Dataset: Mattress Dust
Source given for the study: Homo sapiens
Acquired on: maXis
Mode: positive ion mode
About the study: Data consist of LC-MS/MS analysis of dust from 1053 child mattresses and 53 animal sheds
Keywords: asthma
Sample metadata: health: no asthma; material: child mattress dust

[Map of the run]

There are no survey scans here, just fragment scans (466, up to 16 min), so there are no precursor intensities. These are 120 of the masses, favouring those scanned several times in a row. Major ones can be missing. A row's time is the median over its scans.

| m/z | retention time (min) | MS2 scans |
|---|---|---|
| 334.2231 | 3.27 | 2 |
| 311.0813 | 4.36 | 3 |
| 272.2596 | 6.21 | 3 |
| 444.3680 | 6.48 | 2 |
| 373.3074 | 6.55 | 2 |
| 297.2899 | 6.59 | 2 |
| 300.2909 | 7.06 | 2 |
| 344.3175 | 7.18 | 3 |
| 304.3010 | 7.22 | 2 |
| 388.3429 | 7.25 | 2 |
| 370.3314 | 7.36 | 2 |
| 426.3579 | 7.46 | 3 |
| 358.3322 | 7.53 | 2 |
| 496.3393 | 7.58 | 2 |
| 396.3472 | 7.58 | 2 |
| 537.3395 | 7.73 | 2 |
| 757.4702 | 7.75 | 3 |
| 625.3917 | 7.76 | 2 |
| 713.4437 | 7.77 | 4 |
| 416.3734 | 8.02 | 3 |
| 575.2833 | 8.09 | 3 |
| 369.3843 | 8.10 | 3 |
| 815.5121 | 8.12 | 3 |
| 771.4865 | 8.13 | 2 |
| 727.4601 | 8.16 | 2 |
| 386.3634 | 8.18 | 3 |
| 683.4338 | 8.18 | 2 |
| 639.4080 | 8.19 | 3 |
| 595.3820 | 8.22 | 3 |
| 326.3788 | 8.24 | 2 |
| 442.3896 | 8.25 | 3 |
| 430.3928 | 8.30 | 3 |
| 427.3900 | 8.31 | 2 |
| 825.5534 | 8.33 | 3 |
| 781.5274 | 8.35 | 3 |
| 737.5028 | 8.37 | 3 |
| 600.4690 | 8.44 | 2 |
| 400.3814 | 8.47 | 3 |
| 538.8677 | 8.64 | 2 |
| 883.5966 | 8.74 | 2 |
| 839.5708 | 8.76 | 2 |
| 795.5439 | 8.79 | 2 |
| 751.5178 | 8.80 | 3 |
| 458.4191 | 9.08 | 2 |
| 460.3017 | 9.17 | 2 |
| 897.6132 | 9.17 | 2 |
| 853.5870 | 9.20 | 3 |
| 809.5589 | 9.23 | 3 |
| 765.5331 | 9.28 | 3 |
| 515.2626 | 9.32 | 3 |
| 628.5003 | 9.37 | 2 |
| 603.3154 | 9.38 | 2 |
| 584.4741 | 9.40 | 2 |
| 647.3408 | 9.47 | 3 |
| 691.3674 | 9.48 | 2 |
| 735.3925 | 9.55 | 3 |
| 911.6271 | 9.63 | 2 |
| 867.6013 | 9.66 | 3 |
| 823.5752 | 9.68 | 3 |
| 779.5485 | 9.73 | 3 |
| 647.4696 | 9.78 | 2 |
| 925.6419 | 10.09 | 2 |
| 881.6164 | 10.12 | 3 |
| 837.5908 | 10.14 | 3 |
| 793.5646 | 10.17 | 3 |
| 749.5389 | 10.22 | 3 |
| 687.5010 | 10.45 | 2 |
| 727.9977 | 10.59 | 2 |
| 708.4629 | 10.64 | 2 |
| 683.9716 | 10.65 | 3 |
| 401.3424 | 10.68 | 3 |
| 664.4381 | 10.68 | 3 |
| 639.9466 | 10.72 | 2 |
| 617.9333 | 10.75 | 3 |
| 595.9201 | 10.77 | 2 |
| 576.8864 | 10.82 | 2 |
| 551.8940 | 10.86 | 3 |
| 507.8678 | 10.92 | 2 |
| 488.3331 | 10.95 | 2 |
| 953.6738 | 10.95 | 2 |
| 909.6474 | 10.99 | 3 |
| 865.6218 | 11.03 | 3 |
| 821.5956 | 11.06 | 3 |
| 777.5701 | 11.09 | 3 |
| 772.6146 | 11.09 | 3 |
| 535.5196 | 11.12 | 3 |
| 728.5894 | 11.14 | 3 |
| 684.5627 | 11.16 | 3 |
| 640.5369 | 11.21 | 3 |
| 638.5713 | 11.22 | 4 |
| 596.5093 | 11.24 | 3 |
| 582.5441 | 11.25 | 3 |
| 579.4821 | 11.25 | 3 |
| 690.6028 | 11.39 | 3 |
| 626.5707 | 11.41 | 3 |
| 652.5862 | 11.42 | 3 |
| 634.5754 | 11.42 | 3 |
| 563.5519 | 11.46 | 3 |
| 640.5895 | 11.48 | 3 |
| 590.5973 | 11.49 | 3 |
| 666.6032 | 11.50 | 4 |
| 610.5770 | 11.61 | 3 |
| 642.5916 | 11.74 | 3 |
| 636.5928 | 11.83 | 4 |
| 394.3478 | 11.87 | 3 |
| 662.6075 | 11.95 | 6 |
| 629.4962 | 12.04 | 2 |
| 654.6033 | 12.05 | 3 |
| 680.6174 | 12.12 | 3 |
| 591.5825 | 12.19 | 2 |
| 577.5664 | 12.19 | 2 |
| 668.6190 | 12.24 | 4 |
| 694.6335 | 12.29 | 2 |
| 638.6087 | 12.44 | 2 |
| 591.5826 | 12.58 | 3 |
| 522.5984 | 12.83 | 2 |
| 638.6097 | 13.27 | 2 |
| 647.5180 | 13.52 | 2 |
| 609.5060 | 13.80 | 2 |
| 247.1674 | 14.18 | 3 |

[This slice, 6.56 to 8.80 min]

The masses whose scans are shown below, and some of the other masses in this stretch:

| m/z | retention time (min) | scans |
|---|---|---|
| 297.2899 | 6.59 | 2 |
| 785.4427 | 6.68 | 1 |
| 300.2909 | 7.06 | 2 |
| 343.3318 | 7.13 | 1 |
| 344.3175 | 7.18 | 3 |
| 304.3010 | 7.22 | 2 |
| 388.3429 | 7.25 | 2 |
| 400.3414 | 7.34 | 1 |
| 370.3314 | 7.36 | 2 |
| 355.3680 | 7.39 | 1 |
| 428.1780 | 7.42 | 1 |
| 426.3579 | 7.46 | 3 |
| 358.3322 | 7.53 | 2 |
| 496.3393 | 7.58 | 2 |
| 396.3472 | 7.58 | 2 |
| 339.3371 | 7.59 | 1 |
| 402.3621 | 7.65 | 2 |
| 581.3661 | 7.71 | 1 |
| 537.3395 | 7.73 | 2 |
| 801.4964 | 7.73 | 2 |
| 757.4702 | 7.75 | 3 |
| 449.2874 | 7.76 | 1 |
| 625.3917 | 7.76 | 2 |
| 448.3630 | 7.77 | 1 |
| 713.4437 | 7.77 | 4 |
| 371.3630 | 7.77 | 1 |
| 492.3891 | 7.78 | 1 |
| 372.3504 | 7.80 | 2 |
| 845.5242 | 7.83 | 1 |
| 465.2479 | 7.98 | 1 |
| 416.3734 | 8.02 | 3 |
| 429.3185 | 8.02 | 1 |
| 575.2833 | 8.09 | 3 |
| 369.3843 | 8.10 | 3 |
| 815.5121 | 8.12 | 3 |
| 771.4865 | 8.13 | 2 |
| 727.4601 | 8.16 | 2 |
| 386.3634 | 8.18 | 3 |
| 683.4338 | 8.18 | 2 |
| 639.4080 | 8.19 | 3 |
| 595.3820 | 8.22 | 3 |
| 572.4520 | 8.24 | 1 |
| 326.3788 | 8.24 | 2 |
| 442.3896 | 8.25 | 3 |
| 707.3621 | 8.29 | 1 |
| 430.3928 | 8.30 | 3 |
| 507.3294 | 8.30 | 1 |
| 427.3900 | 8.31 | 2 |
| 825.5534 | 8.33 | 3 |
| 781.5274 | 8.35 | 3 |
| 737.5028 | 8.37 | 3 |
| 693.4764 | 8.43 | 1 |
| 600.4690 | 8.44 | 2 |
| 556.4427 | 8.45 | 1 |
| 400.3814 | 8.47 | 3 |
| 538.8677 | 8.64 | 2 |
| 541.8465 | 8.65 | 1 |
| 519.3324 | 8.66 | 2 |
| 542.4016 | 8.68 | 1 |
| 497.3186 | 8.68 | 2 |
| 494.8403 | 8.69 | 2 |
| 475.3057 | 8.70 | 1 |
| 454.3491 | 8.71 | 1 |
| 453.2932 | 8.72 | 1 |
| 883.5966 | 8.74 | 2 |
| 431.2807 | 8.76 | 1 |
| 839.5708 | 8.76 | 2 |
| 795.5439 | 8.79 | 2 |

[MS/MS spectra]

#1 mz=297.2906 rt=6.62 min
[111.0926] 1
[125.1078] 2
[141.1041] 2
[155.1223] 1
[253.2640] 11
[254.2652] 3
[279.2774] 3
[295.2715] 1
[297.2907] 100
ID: C18H37N2O+; most likely C18H36N2O as [M+H]+. No structure assigned. (p = 0.79).
Ranked candidates for C18H36N2O [M+H]+: 2-(2-tridecyl-4,5-dihydroimidazol-1-yl)ethanol, CCCCCCCCCCCCCC1=NCCN1CCO 42% | 1-(2-tridecyl-4,5-dihydroimidazol-1-yl)ethanol, CCCCCCCCCCCCCC1=NCCN1C(C)O 4% | something else 54%
Annotated peaks: 111.0926: C6H11N2+ | 125.1078: C7H13N2+ | 253.2640: C16H33N2+ (loss of C2H4O) | 279.2774: C18H35N2+ (loss of H2O) | 297.2907: precursor

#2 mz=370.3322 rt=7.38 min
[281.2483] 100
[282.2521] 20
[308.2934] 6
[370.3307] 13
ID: C22H44NO3+; most likely C22H44NO3 as [M]+. No structure assigned. This scan alone may not settle the call. (p = 0.75).
Ranked candidates for C22H44NO3 [M]+: CCCCCCC=CCCCCCCCC(=O)OCC[N+](C)(C)CCO (in silico) 17% | something else 83%
Annotated peaks: 281.2483: C18H33O2+ (loss of C4H11NO) | 308.2934: C20H38NO+ (loss of C2H6O2) | 370.3307: precursor

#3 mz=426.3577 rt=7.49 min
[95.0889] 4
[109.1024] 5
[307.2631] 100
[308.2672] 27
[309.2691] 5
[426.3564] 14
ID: Tentative formulas, best first: C25H48NO4+, score 0.67. If right, neutral C25H47NO4, [M+H]+. Assuming C25H48NO4+: peaks explained: 307.2631 C20H35O2+, 109.1024 C8H13+. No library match.

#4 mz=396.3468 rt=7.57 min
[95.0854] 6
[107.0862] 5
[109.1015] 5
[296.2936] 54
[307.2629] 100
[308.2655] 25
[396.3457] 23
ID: C24H46NO3+; most likely C24H46NO3 as [M]+. No structure assigned. (p = 0.83).
Ranked candidates: CCCCCC=CCC=CCCCCCCCC(=O)OCC[N+](C)(C)CCO as [M]+ (in silico) 15% | CCCCCC=CCC=CCCCCCCCC(=O)OCCN(C)CCOC as [M+H]+ 3% | something else 82%
Annotated peaks: 95.0854: C7H11+ | 107.0862: C8H11+ | 109.1015: C8H13+ | 296.2936: C19H38NO+ | 307.2629: C20H35O2+ (loss of C4H11NO) | 396.3457: precursor

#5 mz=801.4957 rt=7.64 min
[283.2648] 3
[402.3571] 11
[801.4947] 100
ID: Ion formula probably C40H74NaO14+. Another ion of the same compound would help confirm this.

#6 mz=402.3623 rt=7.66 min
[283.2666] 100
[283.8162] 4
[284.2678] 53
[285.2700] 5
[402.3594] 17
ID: The ion is C23H48NO4+. This scan alone may not settle the call. Some main peaks are unassigned, so the spectrum may be mixed.

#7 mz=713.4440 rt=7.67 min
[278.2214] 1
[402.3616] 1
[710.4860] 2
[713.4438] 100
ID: The ion is C36H66NaO12+. Another ion of the same compound would help confirm this.

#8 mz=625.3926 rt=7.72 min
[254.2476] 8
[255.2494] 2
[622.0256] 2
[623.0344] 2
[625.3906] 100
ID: The ion is C32H58NaO10+. Another ion of the same compound would help confirm this.

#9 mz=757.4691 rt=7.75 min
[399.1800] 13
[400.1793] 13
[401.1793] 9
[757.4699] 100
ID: C38H70NaO13+; most likely C38H70O13 as [M+Na]+. No structure assigned. Another ion of the same compound would help confirm this. (p = 0.81)

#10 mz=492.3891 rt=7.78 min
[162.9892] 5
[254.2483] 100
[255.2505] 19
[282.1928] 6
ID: Ion formula probably C26H54NO7+. (p = 0.68).
Annotated peaks: 254.2483: C16H32NO+ | 282.1928: C12H28NO6+

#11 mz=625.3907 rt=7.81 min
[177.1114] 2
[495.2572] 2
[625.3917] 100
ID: C32H58NaO10+; most likely C32H58O10 as [M+Na]+. No structure assigned. Another ion of the same compound would help confirm this. (p = 0.81).
Annotated peaks: 177.1114: C8H17O4+ | 495.2572: C24H40NaO9+ | 625.3917: precursor

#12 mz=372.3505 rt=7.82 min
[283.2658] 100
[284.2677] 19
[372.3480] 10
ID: [M]+ of C22H46NO3; a weak lead is 2-hexadecanoyloxyethyl-(2-hydroxyethyl)-dimethylazanium, CCCCCCCCCCCCCCCC(=O)OCC[N+](C)(C)CCO or something close to it. (p = 0.63).
Annotated peaks: 283.2658: C18H35O2+ (loss of C4H11NO) | 372.3480: precursor

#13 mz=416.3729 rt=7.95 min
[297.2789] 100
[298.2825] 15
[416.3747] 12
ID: Ion formula probably C24H50NO4+. (p = 0.75).
Ranked candidates for C24H50NO4 [M]+: CCCCCCCCCCCCCCCCC(=O)OCC[N+](C)(CCO)CCO (in silico) 11% | something else 89%
Annotated peaks: 297.2789: C19H37O2+ | 416.3747: precursor

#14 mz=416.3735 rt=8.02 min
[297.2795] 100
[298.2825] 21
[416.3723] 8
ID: Ion formula probably C24H50NO4+. (p = 0.75).
Ranked candidates for C24H50NO4 [M]+: CCCCCCCCCCCCCCCCC(=O)OCC[N+](C)(CCO)CCO (in silico) 11% | something else 89%
Annotated peaks: 297.2795: C19H37O2+ | 416.3723: precursor

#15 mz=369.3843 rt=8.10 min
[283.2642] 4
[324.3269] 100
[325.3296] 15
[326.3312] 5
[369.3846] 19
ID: Likely Stearamidopropyl dimethylamine, CCCCCCCCCCCCCCCCCC(=O)NCCCN(C)C or a close isomer (C23H48N2O, [M+H]+). (p = 0.80). Class: Fatty Acyls.
Annotated peaks: 324.3269: C21H42NO+ (loss of C2H7N) | 369.3846: precursor

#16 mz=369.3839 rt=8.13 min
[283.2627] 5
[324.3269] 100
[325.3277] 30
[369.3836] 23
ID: Likely Stearamidopropyl dimethylamine, CCCCCCCCCCCCCCCCCC(=O)NCCCN(C)C or a close isomer (C23H48N2O, [M+H]+). (p = 0.80).
Annotated peaks: 324.3269: C21H42NO+ (loss of C2H7N) | 369.3836: precursor

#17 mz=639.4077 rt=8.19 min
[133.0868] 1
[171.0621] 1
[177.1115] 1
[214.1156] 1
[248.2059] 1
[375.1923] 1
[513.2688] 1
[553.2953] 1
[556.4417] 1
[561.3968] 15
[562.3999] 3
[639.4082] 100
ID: Ion formula probably C33H60NaO10+. Another ion of the same compound would help confirm this.

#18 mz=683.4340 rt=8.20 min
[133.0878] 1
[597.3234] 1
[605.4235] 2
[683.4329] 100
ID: Ion formula probably C37H63O11+. This scan alone may not settle the call.

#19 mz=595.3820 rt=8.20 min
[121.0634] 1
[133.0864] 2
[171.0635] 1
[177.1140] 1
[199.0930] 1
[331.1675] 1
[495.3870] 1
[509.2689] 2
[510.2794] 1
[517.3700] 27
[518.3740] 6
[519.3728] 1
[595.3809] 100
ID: Ion formula probably C31H56NaO9+. Another ion of the same compound would help confirm this.

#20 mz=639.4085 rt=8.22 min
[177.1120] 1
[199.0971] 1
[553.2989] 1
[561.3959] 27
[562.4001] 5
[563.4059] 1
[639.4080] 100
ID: Ion formula probably C33H60NaO10+. Another ion of the same compound would help confirm this.

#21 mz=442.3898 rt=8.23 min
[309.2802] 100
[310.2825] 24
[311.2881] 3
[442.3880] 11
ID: Ion formula probably C26H52NO4+. Another ion of the same compound would help confirm this. (p = 0.69).
Annotated peaks: 309.2802: C20H37O2+ | 442.3880: precursor

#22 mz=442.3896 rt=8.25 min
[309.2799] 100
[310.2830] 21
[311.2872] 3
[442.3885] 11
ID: Ion formula probably C26H52NO4+. Another ion of the same compound would help confirm this. (p = 0.52).
Annotated peaks: 309.2799: C20H37O2+ | 442.3885: precursor

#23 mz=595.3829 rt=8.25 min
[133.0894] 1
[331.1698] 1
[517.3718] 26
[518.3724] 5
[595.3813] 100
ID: The ion is C31H56NaO9+. Another ion of the same compound would help confirm this.

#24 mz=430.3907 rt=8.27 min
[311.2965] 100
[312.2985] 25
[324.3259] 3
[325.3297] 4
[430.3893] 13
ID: [M]+ of C25H52NO4; a weak lead is bis(2-hydroxyethyl)-methyl-(2-octadecanoyloxyethyl)azanium, CCCCCCCCCCCCCCCCCC(=O)OCC[N+](C)(CCO)CCO or something close to it. (p = 0.62).
Annotated peaks: 311.2965: C20H39O2+ | 430.3893: precursor

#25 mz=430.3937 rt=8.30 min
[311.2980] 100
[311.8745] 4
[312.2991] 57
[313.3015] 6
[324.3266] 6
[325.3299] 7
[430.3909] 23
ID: The ion is C25H52NO4+. Some main peaks are unassigned, so the spectrum may be mixed.

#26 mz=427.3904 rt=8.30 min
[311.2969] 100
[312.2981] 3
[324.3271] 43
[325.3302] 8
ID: [M+H]+ of C25H50N2O3; a weak lead is carboxymethyl-dimethyl-[3-(octadecanoylamino)propyl]azanium, CCCCCCCCCCCCCCCCCC(=O)NCCC[N+](C)(C)CC(=O)[O-] or something close to it. (p = 0.53).
Annotated peaks: 311.2969: C20H39O2+ | 324.3271: C21H42NO+

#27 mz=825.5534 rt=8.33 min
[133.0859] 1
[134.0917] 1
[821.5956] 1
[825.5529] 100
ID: Ion formula probably C40H82NaO15+. Another ion of the same compound would help confirm this.

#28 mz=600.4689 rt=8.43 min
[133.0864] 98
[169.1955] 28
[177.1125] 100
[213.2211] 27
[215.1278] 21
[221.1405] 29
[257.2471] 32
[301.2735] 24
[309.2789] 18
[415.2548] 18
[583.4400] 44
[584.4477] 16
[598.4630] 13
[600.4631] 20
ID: The ion is C30H66NO10+. (p = 1.00). Class: Organooxygen compounds.
Annotated peaks: 169.1955: C12H25+ | 177.1125: C8H17O4+ | 213.2211: C14H29O+ | 215.1278: C11H19O4+ | 257.2471: C16H33O2+ | 301.2735: C18H37O3+ | 309.2789: C20H37O2+ | 415.2548: C18H39O10+ | 583.4400: C30H63O10+ (loss of NH3) | 600.4631: precursor

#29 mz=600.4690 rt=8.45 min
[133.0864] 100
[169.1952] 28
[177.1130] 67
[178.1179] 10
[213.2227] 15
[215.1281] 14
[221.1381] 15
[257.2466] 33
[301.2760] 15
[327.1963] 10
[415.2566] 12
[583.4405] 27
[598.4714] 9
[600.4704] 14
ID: [M+NH4]+ of C30H62O10; a weak lead is Polidocanol, CCCCCCCCCCCCOCCOCCOCCOCCOCCOCCOCCOCCOCCO or something close to it. (p = 0.58).
Annotated peaks: 169.1952: C12H25+ | 177.1130: C8H17O4+ | 213.2227: C14H29O+ | 215.1281: C11H19O4+ | 221.1381: C10H21O5+ | 257.2466: C16H33O2+ | 415.2566: C18H39O10+ | 583.4405: C30H63O10+ (loss of NH3) | 600.4704: precursor

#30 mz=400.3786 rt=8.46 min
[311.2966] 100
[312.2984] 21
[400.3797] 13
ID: [M]+ of C24H50NO3; a weak lead is 2-hydroxyethyl-dimethyl-(2-octadecanoyloxyethyl)azanium, CCCCCCCCCCCCCCCCCC(=O)OCC[N+](C)(C)CCO or something close to it. (p = 0.59).
Annotated peaks: 311.2966: C20H39O2+ (loss of C4H11NO) | 400.3797: precursor

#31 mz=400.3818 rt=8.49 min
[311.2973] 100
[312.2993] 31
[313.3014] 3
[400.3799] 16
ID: [M]+ of C24H50NO3; a weak lead is 2-hydroxyethyl-dimethyl-(2-octadecanoyloxyethyl)azanium, CCCCCCCCCCCCCCCCCC(=O)OCC[N+](C)(C)CCO or something close to it. (p = 0.59).
Annotated peaks: 311.2973: C20H39O2+ (loss of C4H11NO) | 400.3799: precursor

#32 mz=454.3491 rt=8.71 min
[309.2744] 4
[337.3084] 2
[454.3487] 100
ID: Ion formula probably C24H49NNaO5+. Another ion of the same compound would help confirm this. (p = 0.67).
Annotated peaks: 309.2744: C18H38NaO2+ | 454.3487: precursor

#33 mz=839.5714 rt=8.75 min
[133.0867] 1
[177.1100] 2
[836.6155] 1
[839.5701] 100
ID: Ion formula probably C41H84NaO15+. This scan alone may not settle the call. (p = 0.70).
Ranked candidates for C41H84O15 [M+Na]+: CCCCCCCCCCCCCOCCOCCOCCOCCOCCOCCOCCOCCOCCOCCOCCOCCOCCOCCO 29% | CC(C)CCCCCCCCCCOCCOCCOCCOCCOCCOCCOCCOCCOCCOCCOCCOCCOCCOCCO 3% | something else 68%
Annotated peaks: 177.1100: C8H17O4+ | 839.5701: precursor

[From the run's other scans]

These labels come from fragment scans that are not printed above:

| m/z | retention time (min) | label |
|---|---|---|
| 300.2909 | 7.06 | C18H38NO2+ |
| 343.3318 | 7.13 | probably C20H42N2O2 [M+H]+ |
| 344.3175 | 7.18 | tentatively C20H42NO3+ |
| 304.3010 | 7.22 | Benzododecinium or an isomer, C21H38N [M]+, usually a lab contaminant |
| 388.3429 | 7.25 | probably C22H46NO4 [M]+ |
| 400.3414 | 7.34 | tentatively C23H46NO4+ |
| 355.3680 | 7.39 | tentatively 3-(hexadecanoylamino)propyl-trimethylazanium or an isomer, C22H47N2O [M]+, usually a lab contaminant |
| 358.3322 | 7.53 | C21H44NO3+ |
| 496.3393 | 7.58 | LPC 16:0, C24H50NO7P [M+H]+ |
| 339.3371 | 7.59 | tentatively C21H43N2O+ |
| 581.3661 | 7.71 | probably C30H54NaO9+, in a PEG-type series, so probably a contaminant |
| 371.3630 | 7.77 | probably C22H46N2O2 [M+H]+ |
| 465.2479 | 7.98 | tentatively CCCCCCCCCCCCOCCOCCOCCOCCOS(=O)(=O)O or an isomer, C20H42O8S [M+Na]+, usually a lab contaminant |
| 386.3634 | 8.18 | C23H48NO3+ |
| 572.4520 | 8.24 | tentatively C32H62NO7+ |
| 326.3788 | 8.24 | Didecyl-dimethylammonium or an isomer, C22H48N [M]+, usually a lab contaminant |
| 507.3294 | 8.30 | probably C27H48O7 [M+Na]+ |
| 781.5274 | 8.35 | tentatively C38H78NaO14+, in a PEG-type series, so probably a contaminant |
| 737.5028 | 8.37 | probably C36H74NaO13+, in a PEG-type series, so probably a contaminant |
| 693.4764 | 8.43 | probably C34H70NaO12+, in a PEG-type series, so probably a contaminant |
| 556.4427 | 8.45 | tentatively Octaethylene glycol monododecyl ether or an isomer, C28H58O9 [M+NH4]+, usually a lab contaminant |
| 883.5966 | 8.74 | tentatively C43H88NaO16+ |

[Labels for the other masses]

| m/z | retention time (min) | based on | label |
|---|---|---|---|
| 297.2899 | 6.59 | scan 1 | probably C18H36N2O [M+H]+ |
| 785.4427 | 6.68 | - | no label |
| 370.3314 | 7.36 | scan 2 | probably C22H44NO3 [M]+ |
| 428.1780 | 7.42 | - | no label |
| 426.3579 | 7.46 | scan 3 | no label |
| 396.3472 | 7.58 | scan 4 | probably C24H46NO3 [M]+ |
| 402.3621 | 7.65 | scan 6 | probably C23H48NO4+ (the spectrum may be mixed) |
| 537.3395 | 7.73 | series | probably an ethoxylated polymer, in a series with steps of C2H4O |
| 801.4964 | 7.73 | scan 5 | tentatively C40H74NaO14+ |
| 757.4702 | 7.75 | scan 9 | probably C38H70O13 [M+Na]+ |
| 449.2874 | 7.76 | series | probably an ethoxylated polymer, in a series with steps of C2H4O |
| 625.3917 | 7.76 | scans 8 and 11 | probably C32H58O10 [M+Na]+, in a PEG-type series, so probably a contaminant |
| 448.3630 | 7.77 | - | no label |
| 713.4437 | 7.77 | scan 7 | probably C36H66NaO12+ |
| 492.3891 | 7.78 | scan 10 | tentatively C26H54NO7+ |
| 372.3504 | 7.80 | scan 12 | tentatively 2-hexadecanoyloxyethyl-(2-hydroxyethyl)-dimethylazanium or an isomer, C22H46NO3 [M]+ |
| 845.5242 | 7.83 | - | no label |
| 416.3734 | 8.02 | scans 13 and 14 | tentatively C24H50NO4+ |
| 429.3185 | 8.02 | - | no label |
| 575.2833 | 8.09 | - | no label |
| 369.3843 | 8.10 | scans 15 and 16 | likely Stearamidopropyl dimethylamine or an isomer, C23H48N2O [M+H]+, usually a lab contaminant |
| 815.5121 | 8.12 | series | probably an ethoxylated polymer, in a series with steps of C2H4O |
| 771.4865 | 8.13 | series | probably an ethoxylated polymer, in a series with steps of C2H4O |
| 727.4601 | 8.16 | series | probably an ethoxylated polymer, in a series with steps of C2H4O |
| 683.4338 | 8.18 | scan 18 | tentatively C37H63O11+, in a PEG-type series, so probably a contaminant |
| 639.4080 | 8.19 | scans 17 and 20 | tentatively C33H60NaO10+, in a PEG-type series, so probably a contaminant |
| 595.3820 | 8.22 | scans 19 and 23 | tentatively C31H56NaO9+, in a PEG-type series, so probably a contaminant |
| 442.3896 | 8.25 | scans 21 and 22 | tentatively C26H52NO4+ |
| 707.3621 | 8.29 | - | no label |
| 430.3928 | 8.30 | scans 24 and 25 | tentatively bis(2-hydroxyethyl)-methyl-(2-octadecanoyloxyethyl)azanium or an isomer, C25H52NO4 [M]+, usually a lab contaminant |
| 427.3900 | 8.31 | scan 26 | tentatively carboxymethyl-dimethyl-[3-(octadecanoylamino)propyl]azanium or an isomer, C25H50N2O3 [M+H]+, usually a lab contaminant |
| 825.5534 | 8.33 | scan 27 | tentatively C40H82NaO15+, in a PEG-type series, so probably a contaminant |
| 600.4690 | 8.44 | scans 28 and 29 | tentatively Polidocanol or an isomer, C30H62O10 [M+NH4]+, usually a lab contaminant |
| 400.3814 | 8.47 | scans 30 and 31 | tentatively 2-hydroxyethyl-dimethyl-(2-octadecanoyloxyethyl)azanium or an isomer, C24H50NO3 [M]+, usually a lab contaminant |
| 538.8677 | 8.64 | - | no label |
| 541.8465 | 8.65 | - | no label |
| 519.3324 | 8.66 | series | probably an ethoxylated polymer, in a series with steps of C2H4O |
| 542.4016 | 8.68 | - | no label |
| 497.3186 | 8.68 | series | probably an ethoxylated polymer, in a series with steps of C2H4O |
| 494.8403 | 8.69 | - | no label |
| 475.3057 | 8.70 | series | probably an ethoxylated polymer, in a series with steps of C2H4O |
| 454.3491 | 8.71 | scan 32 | tentatively C24H49NNaO5+ |
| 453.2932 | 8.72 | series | probably an ethoxylated polymer, in a series with steps of C2H4O |
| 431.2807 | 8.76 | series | probably an ethoxylated polymer, in a series with steps of C2H4O |
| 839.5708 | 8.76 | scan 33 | tentatively C41H84NaO15+ |
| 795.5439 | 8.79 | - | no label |